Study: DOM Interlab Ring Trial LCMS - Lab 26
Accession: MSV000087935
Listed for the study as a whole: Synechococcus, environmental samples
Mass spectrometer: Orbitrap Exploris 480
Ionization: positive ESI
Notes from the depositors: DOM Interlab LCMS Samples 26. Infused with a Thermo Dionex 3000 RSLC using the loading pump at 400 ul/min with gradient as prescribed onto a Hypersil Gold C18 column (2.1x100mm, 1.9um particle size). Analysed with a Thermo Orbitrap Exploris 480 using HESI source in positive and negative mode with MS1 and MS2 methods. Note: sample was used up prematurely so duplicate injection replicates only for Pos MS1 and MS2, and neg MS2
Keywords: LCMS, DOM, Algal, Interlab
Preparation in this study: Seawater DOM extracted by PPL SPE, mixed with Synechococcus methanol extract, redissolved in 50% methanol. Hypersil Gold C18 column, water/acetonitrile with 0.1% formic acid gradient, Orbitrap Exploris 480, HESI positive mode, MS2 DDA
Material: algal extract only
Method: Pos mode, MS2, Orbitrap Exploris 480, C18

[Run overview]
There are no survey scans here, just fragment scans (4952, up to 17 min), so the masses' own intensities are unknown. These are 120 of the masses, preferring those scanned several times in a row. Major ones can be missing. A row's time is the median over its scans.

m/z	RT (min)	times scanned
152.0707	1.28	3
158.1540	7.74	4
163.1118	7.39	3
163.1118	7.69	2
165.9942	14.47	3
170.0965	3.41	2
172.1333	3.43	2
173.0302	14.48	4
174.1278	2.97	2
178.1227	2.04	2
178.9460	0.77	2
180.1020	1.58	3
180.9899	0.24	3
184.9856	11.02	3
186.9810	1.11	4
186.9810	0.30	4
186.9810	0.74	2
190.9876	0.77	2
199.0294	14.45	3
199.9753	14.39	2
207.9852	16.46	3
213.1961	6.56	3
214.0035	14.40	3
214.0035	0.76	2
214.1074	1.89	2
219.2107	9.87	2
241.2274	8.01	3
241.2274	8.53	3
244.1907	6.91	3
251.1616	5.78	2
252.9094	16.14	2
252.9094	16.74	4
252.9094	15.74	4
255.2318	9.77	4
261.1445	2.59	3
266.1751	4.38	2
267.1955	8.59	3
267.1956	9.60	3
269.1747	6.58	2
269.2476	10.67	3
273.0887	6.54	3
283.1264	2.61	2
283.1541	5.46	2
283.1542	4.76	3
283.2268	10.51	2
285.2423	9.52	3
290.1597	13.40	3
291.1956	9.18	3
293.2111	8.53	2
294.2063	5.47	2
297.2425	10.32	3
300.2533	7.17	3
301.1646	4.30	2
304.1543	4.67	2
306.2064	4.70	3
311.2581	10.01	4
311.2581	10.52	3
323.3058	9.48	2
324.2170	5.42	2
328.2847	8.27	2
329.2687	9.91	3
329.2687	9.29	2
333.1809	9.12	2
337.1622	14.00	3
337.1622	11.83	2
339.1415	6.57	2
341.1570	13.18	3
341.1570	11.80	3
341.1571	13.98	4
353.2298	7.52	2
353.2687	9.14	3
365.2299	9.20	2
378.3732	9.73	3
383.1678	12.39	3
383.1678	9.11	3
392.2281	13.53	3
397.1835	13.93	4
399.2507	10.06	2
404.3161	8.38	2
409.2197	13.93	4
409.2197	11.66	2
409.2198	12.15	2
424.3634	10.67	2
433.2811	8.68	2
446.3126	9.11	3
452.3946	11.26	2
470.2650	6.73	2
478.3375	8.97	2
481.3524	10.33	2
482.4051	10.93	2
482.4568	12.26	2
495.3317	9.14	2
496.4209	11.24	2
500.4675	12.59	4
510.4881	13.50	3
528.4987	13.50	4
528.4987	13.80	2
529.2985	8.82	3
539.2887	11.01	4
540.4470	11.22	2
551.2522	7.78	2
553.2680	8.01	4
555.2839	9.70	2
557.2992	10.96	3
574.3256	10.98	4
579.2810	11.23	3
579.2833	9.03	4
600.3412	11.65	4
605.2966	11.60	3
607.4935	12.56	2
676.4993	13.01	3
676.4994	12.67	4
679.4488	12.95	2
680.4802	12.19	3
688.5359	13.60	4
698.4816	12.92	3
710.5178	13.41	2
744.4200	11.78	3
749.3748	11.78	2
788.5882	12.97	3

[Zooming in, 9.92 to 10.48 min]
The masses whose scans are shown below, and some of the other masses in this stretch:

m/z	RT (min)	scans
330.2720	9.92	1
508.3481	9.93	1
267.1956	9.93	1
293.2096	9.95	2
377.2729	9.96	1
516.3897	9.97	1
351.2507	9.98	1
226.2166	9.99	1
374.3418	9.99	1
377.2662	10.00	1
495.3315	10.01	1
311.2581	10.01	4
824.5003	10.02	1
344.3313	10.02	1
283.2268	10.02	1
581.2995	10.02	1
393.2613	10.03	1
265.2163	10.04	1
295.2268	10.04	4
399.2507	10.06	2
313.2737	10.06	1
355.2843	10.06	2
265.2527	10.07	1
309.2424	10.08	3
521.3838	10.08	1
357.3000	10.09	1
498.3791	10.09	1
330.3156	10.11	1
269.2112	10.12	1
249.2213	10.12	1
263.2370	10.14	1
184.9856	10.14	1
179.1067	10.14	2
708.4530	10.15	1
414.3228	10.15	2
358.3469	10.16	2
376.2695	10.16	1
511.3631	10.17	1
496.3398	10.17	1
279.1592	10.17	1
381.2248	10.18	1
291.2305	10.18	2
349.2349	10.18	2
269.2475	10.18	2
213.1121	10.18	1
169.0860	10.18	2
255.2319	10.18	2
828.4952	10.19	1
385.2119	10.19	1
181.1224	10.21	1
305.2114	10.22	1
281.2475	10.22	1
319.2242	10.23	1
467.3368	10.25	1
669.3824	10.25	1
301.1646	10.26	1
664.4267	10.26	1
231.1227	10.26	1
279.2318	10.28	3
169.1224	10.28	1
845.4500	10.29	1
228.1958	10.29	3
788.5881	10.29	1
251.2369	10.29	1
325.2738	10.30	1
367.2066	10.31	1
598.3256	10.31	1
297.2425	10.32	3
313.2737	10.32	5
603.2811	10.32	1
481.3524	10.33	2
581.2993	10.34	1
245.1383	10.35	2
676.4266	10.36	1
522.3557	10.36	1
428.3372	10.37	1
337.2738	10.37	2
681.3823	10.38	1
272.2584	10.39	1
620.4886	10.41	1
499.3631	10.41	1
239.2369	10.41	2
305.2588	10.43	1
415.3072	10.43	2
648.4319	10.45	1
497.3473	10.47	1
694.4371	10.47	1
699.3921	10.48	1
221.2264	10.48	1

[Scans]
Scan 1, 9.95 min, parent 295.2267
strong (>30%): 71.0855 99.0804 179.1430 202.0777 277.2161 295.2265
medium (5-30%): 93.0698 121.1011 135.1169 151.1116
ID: C18H31O3+; most likely C18H30O3 as [M+H]+. No structure assigned.
Peaks:
- 295.2265 C18H31O3+ precursor
- 277.2161 C18H29O2+ loss of H2O
- 179.1430 C12H19O+
- 151.1116 C10H15O+
- 135.1169 C10H15+
- 121.1011 C9H13+
- 99.0804 C6H11O+
- 93.0698 C7H9+
- 71.0855 C5H11+

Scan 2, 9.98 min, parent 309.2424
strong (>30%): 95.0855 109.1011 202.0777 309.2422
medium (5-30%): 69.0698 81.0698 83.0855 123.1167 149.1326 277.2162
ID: Composition C19H33O3+; not identified further.
Peaks:
- 309.2422 C19H33O3+ precursor
- 277.2162 C18H29O2+ loss of CH4O
- 149.1326 C11H17+
- 123.1167 C9H15+
- 109.1011 C8H13+
- 95.0855 C7H11+
- 83.0855 C6H11+
- 81.0698 C6H9+
- 69.0698 C5H9+

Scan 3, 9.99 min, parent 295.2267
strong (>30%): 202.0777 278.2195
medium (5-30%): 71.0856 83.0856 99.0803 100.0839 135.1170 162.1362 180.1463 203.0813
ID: C18H31O3+; most likely C18H30O3 as [M+H]+. No structure assigned. Some main peaks are unassigned, so the spectrum may be mixed.

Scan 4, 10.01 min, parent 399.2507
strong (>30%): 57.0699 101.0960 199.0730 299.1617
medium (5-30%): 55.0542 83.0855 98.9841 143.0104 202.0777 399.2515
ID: C18H39O7P, seen as [M+H]+; assigned to Tri(butoxyethyl)phosphate, CCCCOCCOP(=O)(OCCOCCCC)OCCOCCCC. Class: Organic phosphoric acids and derivatives.
Peaks:
- 399.2515 C18H40O7P+ precursor
- 299.1617 C12H28O6P+
- 199.0730 C6H16O5P+
- 143.0104 C2H8O5P+
- 101.0960 C6H13O+
- 98.9841 H4O4P+
- 83.0855 C6H11+
- 57.0699 C4H9+
- 55.0542 C4H7+
Ranked candidates for C18H39O7P [M+H]+:
- Tri(butoxyethyl)phosphate, CCCCOCCOP(=O)(OCCOCCCC)OCCOCCCC: 0.97
- not listed: 0.03

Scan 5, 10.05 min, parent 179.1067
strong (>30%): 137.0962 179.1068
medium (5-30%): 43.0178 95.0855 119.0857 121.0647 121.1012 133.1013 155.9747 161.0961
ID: Composition C11H15O2+; not identified further.
Peaks:
- 179.1068 C11H15O2+ precursor
- 161.0961 C11H13O+ loss of H2O
- 137.0962 C9H13O+ loss of C2H2O
- 133.1013 C10H13+ loss of CH2O2
- 121.1012 C9H13+ loss of C2H2O2
- 121.0647 C8H9O+ loss of C3H6O
- 119.0857 C9H11+ loss of C2H4O2
- 95.0855 C7H11+ loss of C4H4O2
- 43.0178 C2H3O+

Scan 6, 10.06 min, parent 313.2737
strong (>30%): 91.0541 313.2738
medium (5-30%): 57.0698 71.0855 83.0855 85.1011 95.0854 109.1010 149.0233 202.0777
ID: Composition C19H37O3+; not identified further. Possibly formed in the source.
Peaks:
- 313.2738 C19H37O3+ precursor
- 109.1010 C8H13+
- 95.0854 C7H11+
- 91.0541 C7H7+
- 85.1011 C6H13+
- 83.0855 C6H11+
- 71.0855 C5H11+
- 57.0698 C4H9+

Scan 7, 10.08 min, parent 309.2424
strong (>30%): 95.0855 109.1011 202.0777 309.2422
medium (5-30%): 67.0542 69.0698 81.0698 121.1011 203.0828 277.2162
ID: Composition C19H33O3+; not identified further.
Peaks:
- 309.2422 C19H33O3+ precursor
- 277.2162 C18H29O2+ loss of CH4O
- 121.1011 C9H13+
- 109.1011 C8H13+
- 95.0855 C7H11+
- 81.0698 C6H9+
- 69.0698 C5H9+
- 67.0542 C5H7+

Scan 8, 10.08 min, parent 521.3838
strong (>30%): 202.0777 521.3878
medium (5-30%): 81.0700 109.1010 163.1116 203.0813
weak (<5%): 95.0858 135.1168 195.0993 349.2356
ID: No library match. No confident formula. By mass alone: 163.1116 C11H15O+, 109.1010 C8H13+, 81.0700 C6H9+.

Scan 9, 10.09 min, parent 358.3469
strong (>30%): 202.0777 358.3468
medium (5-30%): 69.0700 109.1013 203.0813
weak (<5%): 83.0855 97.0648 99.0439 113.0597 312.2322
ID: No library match. No confident formula. By mass alone: 109.1013 C8H13+, 99.0439 C5H7O2+, 83.0855 C6H11+, 69.0700 C5H9+.

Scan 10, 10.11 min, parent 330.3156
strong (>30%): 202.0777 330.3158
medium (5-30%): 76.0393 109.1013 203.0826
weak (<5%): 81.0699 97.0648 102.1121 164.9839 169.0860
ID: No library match. No confident formula. By mass alone: 109.1013 C8H13+, 76.0393 C2H6NO2+.

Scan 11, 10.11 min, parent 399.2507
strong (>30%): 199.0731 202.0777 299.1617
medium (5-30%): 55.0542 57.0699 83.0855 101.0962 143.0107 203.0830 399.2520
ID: [M+H]+ of C18H39O7P, probably Tri(butoxyethyl)phosphate, CCCCOCCOP(=O)(OCCOCCCC)OCCOCCCC. Class: Organic phosphoric acids and derivatives.
Peaks:
- 399.2520 C18H40O7P+ precursor
- 299.1617 C12H28O6P+
- 199.0731 C6H16O5P+
- 143.0107 C2H8O5P+
- 101.0962 C6H13O+
- 83.0855 C6H11+
- 57.0699 C4H9+
- 55.0542 C4H7+
Ranked candidates for C18H39O7P [M+H]+:
- Tri(butoxyethyl)phosphate, CCCCOCCOP(=O)(OCCOCCCC)OCCOCCCC: 0.76
- tris[2-(2-methylpropoxy)ethyl] phosphate, CC(C)COCCOP(=O)(OCCOCC(C)C)OCCOCC(C)C: 0.03
- not listed: 0.21

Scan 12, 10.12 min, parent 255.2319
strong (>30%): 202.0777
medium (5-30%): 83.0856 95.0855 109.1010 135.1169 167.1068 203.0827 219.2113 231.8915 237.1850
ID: C16H31O2+; most likely C16H30O2 as [M+H]+. No structure assigned. Some main peaks are unassigned, so the spectrum may be mixed.

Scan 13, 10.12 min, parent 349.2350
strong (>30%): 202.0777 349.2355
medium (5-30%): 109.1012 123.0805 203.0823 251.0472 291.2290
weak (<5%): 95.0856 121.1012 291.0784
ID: Best ion formula, uncertain: C19H34NaO4+.

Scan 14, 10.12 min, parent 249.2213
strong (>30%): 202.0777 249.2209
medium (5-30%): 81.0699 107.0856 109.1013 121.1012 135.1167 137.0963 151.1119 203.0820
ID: C17H29O+; most likely C17H28O as [M+H]+. No structure assigned.

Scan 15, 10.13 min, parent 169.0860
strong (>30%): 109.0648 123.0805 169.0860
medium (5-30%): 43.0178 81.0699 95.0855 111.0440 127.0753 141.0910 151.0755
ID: C9H13O3+; most likely C9H12O3 as [M+H]+. No structure assigned.
Peaks:
- 169.0860 C9H13O3+ precursor
- 151.0755 C9H11O2+ loss of H2O
- 141.0910 C8H13O2+ loss of CO
- 127.0753 C7H11O2+ loss of C2H2O
- 123.0805 C8H11O+ loss of CH2O2
- 111.0440 C6H7O2+ loss of C3H6O
- 109.0648 C7H9O+ loss of C2H4O2
- 95.0855 C7H11+ loss of C2H2O3
- 81.0699 C6H9+ loss of C3H4O3
- 43.0178 C2H3O+
Ranked candidates for C9H12O3 [M+H]+:
- 3-methyl-2-(3-oxobutyl)-2H-furan-5-one, CC(=O)CCC1OC(=O)C=C1C: 0.27
- 3,5-dimethyl-5-(2-oxopropyl)furan-2-one, CC(=O)CC1(C)C=C(C)C(=O)O1: 0.14
- CC(=O)CCC1=C(C)COC1=O (in silico): 0.05
- not listed: 0.54

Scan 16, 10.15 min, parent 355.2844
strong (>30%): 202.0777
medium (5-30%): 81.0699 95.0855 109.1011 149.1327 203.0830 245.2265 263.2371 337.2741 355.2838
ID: C21H39O4+; most likely C21H38O4 as [M+H]+. No structure assigned.

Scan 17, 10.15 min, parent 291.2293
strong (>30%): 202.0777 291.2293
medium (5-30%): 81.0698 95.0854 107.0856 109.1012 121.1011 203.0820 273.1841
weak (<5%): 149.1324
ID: Composition C17H32NaO2+; not identified further. Another ion of the same compound would help confirm this.

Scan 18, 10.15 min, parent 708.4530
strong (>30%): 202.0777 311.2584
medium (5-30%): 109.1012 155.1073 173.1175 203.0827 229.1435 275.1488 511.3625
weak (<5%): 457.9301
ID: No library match. No confident formula. By mass alone: 173.1175 C9H17O3+, 109.1012 C8H13+.

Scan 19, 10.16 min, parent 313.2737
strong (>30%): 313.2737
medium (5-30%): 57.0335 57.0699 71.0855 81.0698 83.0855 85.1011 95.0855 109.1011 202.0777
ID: Composition C19H37O3+; not identified further. Possibly formed in the source.
Peaks:
- 313.2737 C19H37O3+ precursor
- 109.1011 C8H13+
- 95.0855 C7H11+
- 85.1011 C6H13+
- 83.0855 C6H11+
- 81.0698 C6H9+
- 71.0855 C5H11+
- 57.0699 C4H9+
- 57.0335 C3H5O+

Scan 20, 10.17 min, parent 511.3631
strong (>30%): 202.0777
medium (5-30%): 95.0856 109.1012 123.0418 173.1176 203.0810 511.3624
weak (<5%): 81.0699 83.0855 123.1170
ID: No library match. No confident formula. By mass alone: 173.1176 C9H17O3+, 109.1012 C8H13+, 95.0856 C7H11+.

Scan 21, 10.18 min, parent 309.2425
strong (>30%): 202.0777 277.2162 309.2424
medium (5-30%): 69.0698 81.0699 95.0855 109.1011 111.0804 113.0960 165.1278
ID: Composition C19H33O3+; not identified further.
Peaks:
- 309.2424 C19H33O3+ precursor
- 277.2162 C18H29O2+ loss of CH4O
- 165.1278 C11H17O+
- 113.0960 C7H13O+
- 111.0804 C7H11O+
- 109.1011 C8H13+
- 95.0855 C7H11+
- 81.0699 C6H9+
- 69.0698 C5H9+

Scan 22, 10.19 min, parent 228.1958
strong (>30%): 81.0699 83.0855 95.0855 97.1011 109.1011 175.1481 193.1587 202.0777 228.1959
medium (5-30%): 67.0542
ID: Composition C13H26NO2+; not identified further.
Peaks:
- 228.1959 C13H26NO2+ precursor
- 193.1587 C13H21O+ loss of H2O + NH3
- 175.1481 C13H19+ loss of 2 H2O + NH3
- 109.1011 C8H13+
- 97.1011 C7H13+
- 95.0855 C7H11+
- 83.0855 C6H11+
- 81.0699 C6H9+
- 67.0542 C5H7+

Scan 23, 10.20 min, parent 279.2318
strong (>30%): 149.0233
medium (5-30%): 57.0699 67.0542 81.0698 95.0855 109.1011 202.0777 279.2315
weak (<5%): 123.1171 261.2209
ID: Composition C18H31O2+; not identified further. Some main peaks are unassigned, so the spectrum may be mixed.

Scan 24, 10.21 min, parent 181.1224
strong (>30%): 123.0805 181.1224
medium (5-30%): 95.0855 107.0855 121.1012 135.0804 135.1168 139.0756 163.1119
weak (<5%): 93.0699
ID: Composition C11H17O2+; not identified further.
Peaks:
- 181.1224 C11H17O2+ precursor
- 163.1119 C11H15O+ loss of H2O
- 139.0756 C8H11O2+ loss of C3H6
- 135.1168 C10H15+ loss of CH2O2
- 135.0804 C9H11O+ loss of C2H6O
- 123.0805 C8H11O+ loss of C3H6O
- 121.1012 C9H13+ loss of C2H4O2
- 107.0855 C8H11+ loss of C3H6O2
- 95.0855 C7H11+ loss of C4H6O2
- 93.0699 C7H9+ loss of C4H8O2

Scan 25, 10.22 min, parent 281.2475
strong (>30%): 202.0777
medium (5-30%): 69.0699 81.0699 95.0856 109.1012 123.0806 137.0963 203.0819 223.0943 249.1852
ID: Best ion formula, uncertain: C18H33O2+.

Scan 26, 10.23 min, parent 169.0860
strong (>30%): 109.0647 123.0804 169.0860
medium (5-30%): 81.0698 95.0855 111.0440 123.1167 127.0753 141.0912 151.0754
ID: C9H13O3+; most likely C9H12O3 as [M+H]+. No structure assigned.
Peaks:
- 169.0860 C9H13O3+ precursor
- 151.0754 C9H11O2+ loss of H2O
- 141.0912 C8H13O2+ loss of CO
- 127.0753 C7H11O2+ loss of C2H2O
- 123.0804 C8H11O+ loss of CH2O2
- 111.0440 C6H7O2+ loss of C3H6O
- 109.0647 C7H9O+ loss of C2H4O2
- 95.0855 C7H11+ loss of C2H2O3
- 81.0698 C6H9+ loss of C3H4O3
Ranked candidates for C9H12O3 [M+H]+:
- 3-methyl-2-(3-oxobutyl)-2H-furan-5-one, CC(=O)CCC1OC(=O)C=C1C: 0.27
- 3,5-dimethyl-5-(2-oxopropyl)furan-2-one, CC(=O)CC1(C)C=C(C)C(=O)O1: 0.14
- CC(=O)CCC1=C(C)COC1=O (in silico): 0.05
- not listed: 0.54

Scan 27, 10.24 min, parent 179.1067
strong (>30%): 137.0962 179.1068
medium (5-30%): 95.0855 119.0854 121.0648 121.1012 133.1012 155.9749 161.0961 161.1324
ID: Composition C11H15O2+; not identified further. Class: Organooxygen compounds.
Peaks:
- 179.1068 C11H15O2+ precursor
- 161.0961 C11H13O+ loss of H2O
- 137.0962 C9H13O+ loss of C2H2O
- 133.1012 C10H13+ loss of CH2O2
- 121.1012 C9H13+ loss of C2H2O2
- 121.0648 C8H9O+ loss of C3H6O
- 119.0854 C9H11+ loss of C2H4O2
- 95.0855 C7H11+ loss of C4H4O2

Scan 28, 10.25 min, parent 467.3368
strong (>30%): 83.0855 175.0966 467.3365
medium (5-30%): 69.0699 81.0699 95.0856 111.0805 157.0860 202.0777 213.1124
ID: Best ion formula, uncertain: C27H47O6+.
Peaks:
- 467.3365 C27H47O6+ precursor
- 213.1124 C11H17O4+
- 175.0966 C8H15O4+
- 157.0860 C8H13O3+
- 111.0805 C7H11O+
- 95.0856 C7H11+
- 83.0855 C6H11+
- 81.0699 C6H9+
- 69.0699 C5H9+

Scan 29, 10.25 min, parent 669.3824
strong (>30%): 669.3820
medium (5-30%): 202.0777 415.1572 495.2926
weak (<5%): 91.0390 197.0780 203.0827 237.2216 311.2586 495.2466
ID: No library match. Formula candidates: C33H58NaO12+, score 0.24. By mass alone: 91.0390 C3H7O3+.

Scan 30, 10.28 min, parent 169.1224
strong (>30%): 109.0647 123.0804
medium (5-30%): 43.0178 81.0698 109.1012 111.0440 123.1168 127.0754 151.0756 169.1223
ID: Composition C10H17O2+; not identified further.
Peaks:
- 169.1223 C10H17O2+ precursor
- 127.0754 C7H11O2+ loss of C3H6
- 123.1168 C9H15+ loss of CH2O2
- 123.0804 C8H11O+ loss of C2H6O
- 111.0440 C6H7O2+ loss of C4H10
- 109.1012 C8H13+ loss of C2H4O2
- 109.0647 C7H9O+ loss of C3H8O
- 81.0698 C6H9+ loss of C4H8O2
- 43.0178 C2H3O+

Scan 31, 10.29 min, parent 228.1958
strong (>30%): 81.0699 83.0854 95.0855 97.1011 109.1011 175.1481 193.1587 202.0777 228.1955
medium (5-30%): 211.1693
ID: Composition C13H26NO2+; not identified further. Class: Fatty Acyls.
Peaks:
- 228.1955 C13H26NO2+ precursor
- 211.1693 C13H23O2+ loss of NH3
- 193.1587 C13H21O+ loss of H2O + NH3
- 175.1481 C13H19+ loss of 2 H2O + NH3
- 109.1011 C8H13+
- 97.1011 C7H13+
- 95.0855 C7H11+
- 83.0854 C6H11+
- 81.0699 C6H9+

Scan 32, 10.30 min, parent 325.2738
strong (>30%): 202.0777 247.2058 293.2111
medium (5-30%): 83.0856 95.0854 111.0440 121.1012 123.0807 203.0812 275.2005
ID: Best ion formula, uncertain: C20H37O3+.
Peaks:
- 247.2058 C17H27O+
- 123.0807 C8H11O+
- 121.1012 C9H13+
- 111.0440 C6H7O2+
- 95.0854 C7H11+
- 83.0856 C6H11+
Ranked candidates for C20H36O3 [M+H]+:
- CC(CCC1C(C)(O)CCC2C(C)(C)CCCC21C)CC(=O)O: 0.10
- CC1(C)CCCC2(C)C1CCC(C)(O)C2CCC(C)(O)C1CO1: 0.07
- not listed: 0.83

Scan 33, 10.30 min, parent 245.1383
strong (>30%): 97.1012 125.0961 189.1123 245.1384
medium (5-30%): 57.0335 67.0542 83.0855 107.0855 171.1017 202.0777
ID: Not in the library, but it fragments like Diethyl 2-methyl-3-oxosuccinate (CCOC(=O)C(=O)C(C)C(=O)OCC) offset by +42.0470 = +C3H6. (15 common, 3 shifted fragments) That gives C12H20O5 ([M+H]+). Treat the relationship as a lead only.
Peaks:
- 245.1384 C12H21O5+ precursor
- 189.1123 C9H17O4+ loss of C3H4O
- 171.1017 C9H15O3+ loss of C3H6O2
- 125.0961 C8H13O+
- 107.0855 C8H11+
- 97.1012 C7H13+
- 83.0855 C6H11+
- 67.0542 C5H7+
- 57.0335 C3H5O+

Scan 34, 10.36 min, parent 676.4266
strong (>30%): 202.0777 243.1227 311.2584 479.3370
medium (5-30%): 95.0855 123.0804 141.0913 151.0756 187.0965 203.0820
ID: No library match. No confident formula. By mass alone: 151.0756 C9H11O2+, 141.0913 C8H13O2+, 123.0804 C8H11O+, 95.0855 C7H11+.

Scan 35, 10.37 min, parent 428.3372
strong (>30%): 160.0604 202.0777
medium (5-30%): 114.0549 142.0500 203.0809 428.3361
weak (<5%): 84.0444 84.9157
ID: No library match. No confident formula. By mass alone: 160.0604 C6H10NO4+, 142.0500 C6H8NO3+, 114.0549 C5H8NO2+.

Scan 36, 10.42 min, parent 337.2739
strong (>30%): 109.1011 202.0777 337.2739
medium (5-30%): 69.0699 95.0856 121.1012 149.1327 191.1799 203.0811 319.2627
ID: C21H37O3+; most likely C21H36O3 as [M+H]+. No structure assigned.
Peaks:
- 337.2739 C21H37O3+ precursor
- 319.2627 C21H35O2+ loss of H2O
- 191.1799 C14H23+
- 149.1327 C11H17+
- 121.1012 C9H13+
- 109.1011 C8H13+
- 95.0856 C7H11+
- 69.0699 C5H9+

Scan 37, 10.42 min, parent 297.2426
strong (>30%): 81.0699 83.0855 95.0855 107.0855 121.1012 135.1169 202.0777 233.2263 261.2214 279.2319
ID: C18H33O3+; most likely C18H32O3 as [M+H]+. No structure assigned.
Peaks:
- 279.2319 C18H31O2+ loss of H2O
- 261.2214 C18H29O+ loss of 2 H2O
- 233.2263 C17H29+ loss of CH2O2 + H2O
- 135.1169 C10H15+
- 121.1012 C9H13+
- 107.0855 C8H11+
- 95.0855 C7H11+
- 83.0855 C6H11+
- 81.0699 C6H9+

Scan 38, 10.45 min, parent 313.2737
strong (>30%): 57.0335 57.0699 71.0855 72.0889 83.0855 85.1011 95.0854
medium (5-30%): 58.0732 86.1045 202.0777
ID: Likely the lipid MG 16:0 (C19H38O4, [M+H-H2O]+).
Peaks:
- 95.0854 C7H11+
- 85.1011 C6H13+
- 83.0855 C6H11+
- 71.0855 C5H11+
- 57.0699 C4H9+
- 57.0335 C3H5O+

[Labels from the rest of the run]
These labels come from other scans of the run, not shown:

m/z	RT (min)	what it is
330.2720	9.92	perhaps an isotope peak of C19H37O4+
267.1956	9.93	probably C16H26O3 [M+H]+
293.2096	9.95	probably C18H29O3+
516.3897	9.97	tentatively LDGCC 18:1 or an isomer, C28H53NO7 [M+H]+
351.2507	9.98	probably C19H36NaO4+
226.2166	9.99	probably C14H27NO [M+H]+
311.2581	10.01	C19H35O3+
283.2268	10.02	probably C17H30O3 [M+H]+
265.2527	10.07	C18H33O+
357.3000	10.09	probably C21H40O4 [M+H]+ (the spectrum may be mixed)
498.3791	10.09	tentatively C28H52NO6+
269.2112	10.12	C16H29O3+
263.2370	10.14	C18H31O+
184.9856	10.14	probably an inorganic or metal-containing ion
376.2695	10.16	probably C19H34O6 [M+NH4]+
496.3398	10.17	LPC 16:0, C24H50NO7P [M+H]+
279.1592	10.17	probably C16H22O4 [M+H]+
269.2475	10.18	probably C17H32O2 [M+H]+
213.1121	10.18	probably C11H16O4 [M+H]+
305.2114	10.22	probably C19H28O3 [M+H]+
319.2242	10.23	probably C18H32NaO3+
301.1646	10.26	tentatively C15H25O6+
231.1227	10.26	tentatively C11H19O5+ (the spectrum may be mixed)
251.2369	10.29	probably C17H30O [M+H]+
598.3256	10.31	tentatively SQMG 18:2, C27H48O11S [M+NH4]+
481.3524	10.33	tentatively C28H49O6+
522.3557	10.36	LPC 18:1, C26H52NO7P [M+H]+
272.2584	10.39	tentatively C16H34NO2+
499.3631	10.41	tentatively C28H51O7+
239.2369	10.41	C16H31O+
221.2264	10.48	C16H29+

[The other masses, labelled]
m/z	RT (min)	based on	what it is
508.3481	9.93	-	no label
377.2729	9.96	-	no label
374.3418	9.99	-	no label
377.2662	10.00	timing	probably [M+Na]+ of the molecule that gives 355.2843 (C21H38O4)
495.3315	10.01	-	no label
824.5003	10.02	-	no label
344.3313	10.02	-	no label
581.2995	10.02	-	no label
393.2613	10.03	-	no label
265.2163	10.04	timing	probably [M+H-H2O]+ of the molecule that gives 283.2268 (C17H30O3)
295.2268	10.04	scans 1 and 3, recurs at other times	probably C18H30O3 [M+H]+ (perhaps background, or a peak's tail)
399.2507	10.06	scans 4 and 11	Tri(butoxyethyl)phosphate, C18H39O7P [M+H]+, usually a lab contaminant
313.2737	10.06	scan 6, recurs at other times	C19H37O3+ (perhaps background, or a peak's tail)
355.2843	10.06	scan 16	probably C21H38O4 [M+H]+
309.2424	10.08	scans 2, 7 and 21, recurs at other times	C19H33O3+ (perhaps background, or a peak's tail)
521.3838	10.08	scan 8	no label
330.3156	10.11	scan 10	no label
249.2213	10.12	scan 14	probably C17H28O [M+H]+
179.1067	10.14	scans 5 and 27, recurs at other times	C11H15O2+ (perhaps background, or a peak's tail)
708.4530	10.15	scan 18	no label
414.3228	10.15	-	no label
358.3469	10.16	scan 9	no label
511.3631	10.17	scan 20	no label
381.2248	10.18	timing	probably [M+Na]+ of the molecule that gives 376.2695 (C19H34O6)
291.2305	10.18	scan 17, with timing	probably [M+Na]+ of the molecule that gives 269.2475 (C17H32O2)
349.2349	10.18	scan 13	tentatively C19H34NaO4+
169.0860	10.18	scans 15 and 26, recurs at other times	probably C9H12O3 [M+H]+ (perhaps background, or a peak's tail)
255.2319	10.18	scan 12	probably C16H30O2 [M+H]+ (the spectrum may be mixed)
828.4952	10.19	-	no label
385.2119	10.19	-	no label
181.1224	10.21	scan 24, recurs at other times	C11H17O2+ (perhaps background, or a peak's tail)
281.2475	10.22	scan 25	tentatively C18H33O2+
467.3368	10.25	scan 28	tentatively C27H47O6+
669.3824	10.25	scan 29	no label
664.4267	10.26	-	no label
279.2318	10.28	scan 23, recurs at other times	probably C18H31O2+ (the spectrum may be mixed) (perhaps background, or a peak's tail)
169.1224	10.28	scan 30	C10H17O2+
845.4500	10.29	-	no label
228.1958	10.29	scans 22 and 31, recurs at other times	C13H26NO2+ (perhaps background, or a peak's tail)
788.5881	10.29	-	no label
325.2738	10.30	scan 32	tentatively C20H37O3+
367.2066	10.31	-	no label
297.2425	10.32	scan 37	probably C18H32O3 [M+H]+
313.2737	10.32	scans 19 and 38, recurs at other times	likely MG 16:0, C19H38O4 [M+H-H2O]+ (perhaps background, or a peak's tail)
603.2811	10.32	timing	probably [M+Na]+ of the molecule that gives 598.3256 (tentatively SQMG 18:2)
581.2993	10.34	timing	probably [M+H]+ of the molecule that gives 598.3256 (tentatively SQMG 18:2)
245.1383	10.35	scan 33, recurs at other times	probably C12H20O5 [M+H]+ (perhaps background, or a peak's tail)
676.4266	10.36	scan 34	no label
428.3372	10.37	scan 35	no label
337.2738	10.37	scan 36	probably C21H36O3 [M+H]+
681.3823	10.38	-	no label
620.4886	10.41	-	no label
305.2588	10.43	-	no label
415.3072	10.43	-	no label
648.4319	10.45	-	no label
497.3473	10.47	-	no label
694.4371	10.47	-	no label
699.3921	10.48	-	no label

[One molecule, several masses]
- At 10.02 min, 2 masses probably come from one molecule, C17H30O3: 283.2268 [M+H]+ and 265.2163 [M+H-H2O]+.
- At 10.06 min, 2 masses probably come from one molecule, C21H38O4: 355.2843 [M+H]+ and 377.2662 [M+Na]+.
- At 10.16 min, 2 masses probably come from one molecule, C19H34O6: 376.2695 [M+NH4]+ and 381.2248 [M+Na]+.
- At 10.18 min, 2 masses probably come from one molecule, C17H32O2: 269.2475 [M+H]+ and 291.2305 [M+Na]+.
- At 10.31 min, 3 masses probably come from one molecule, tentatively SQMG 18:2 (C27H48O11S): 598.3256 [M+NH4]+, 581.2993 [M+H]+ and 603.2811 [M+Na]+.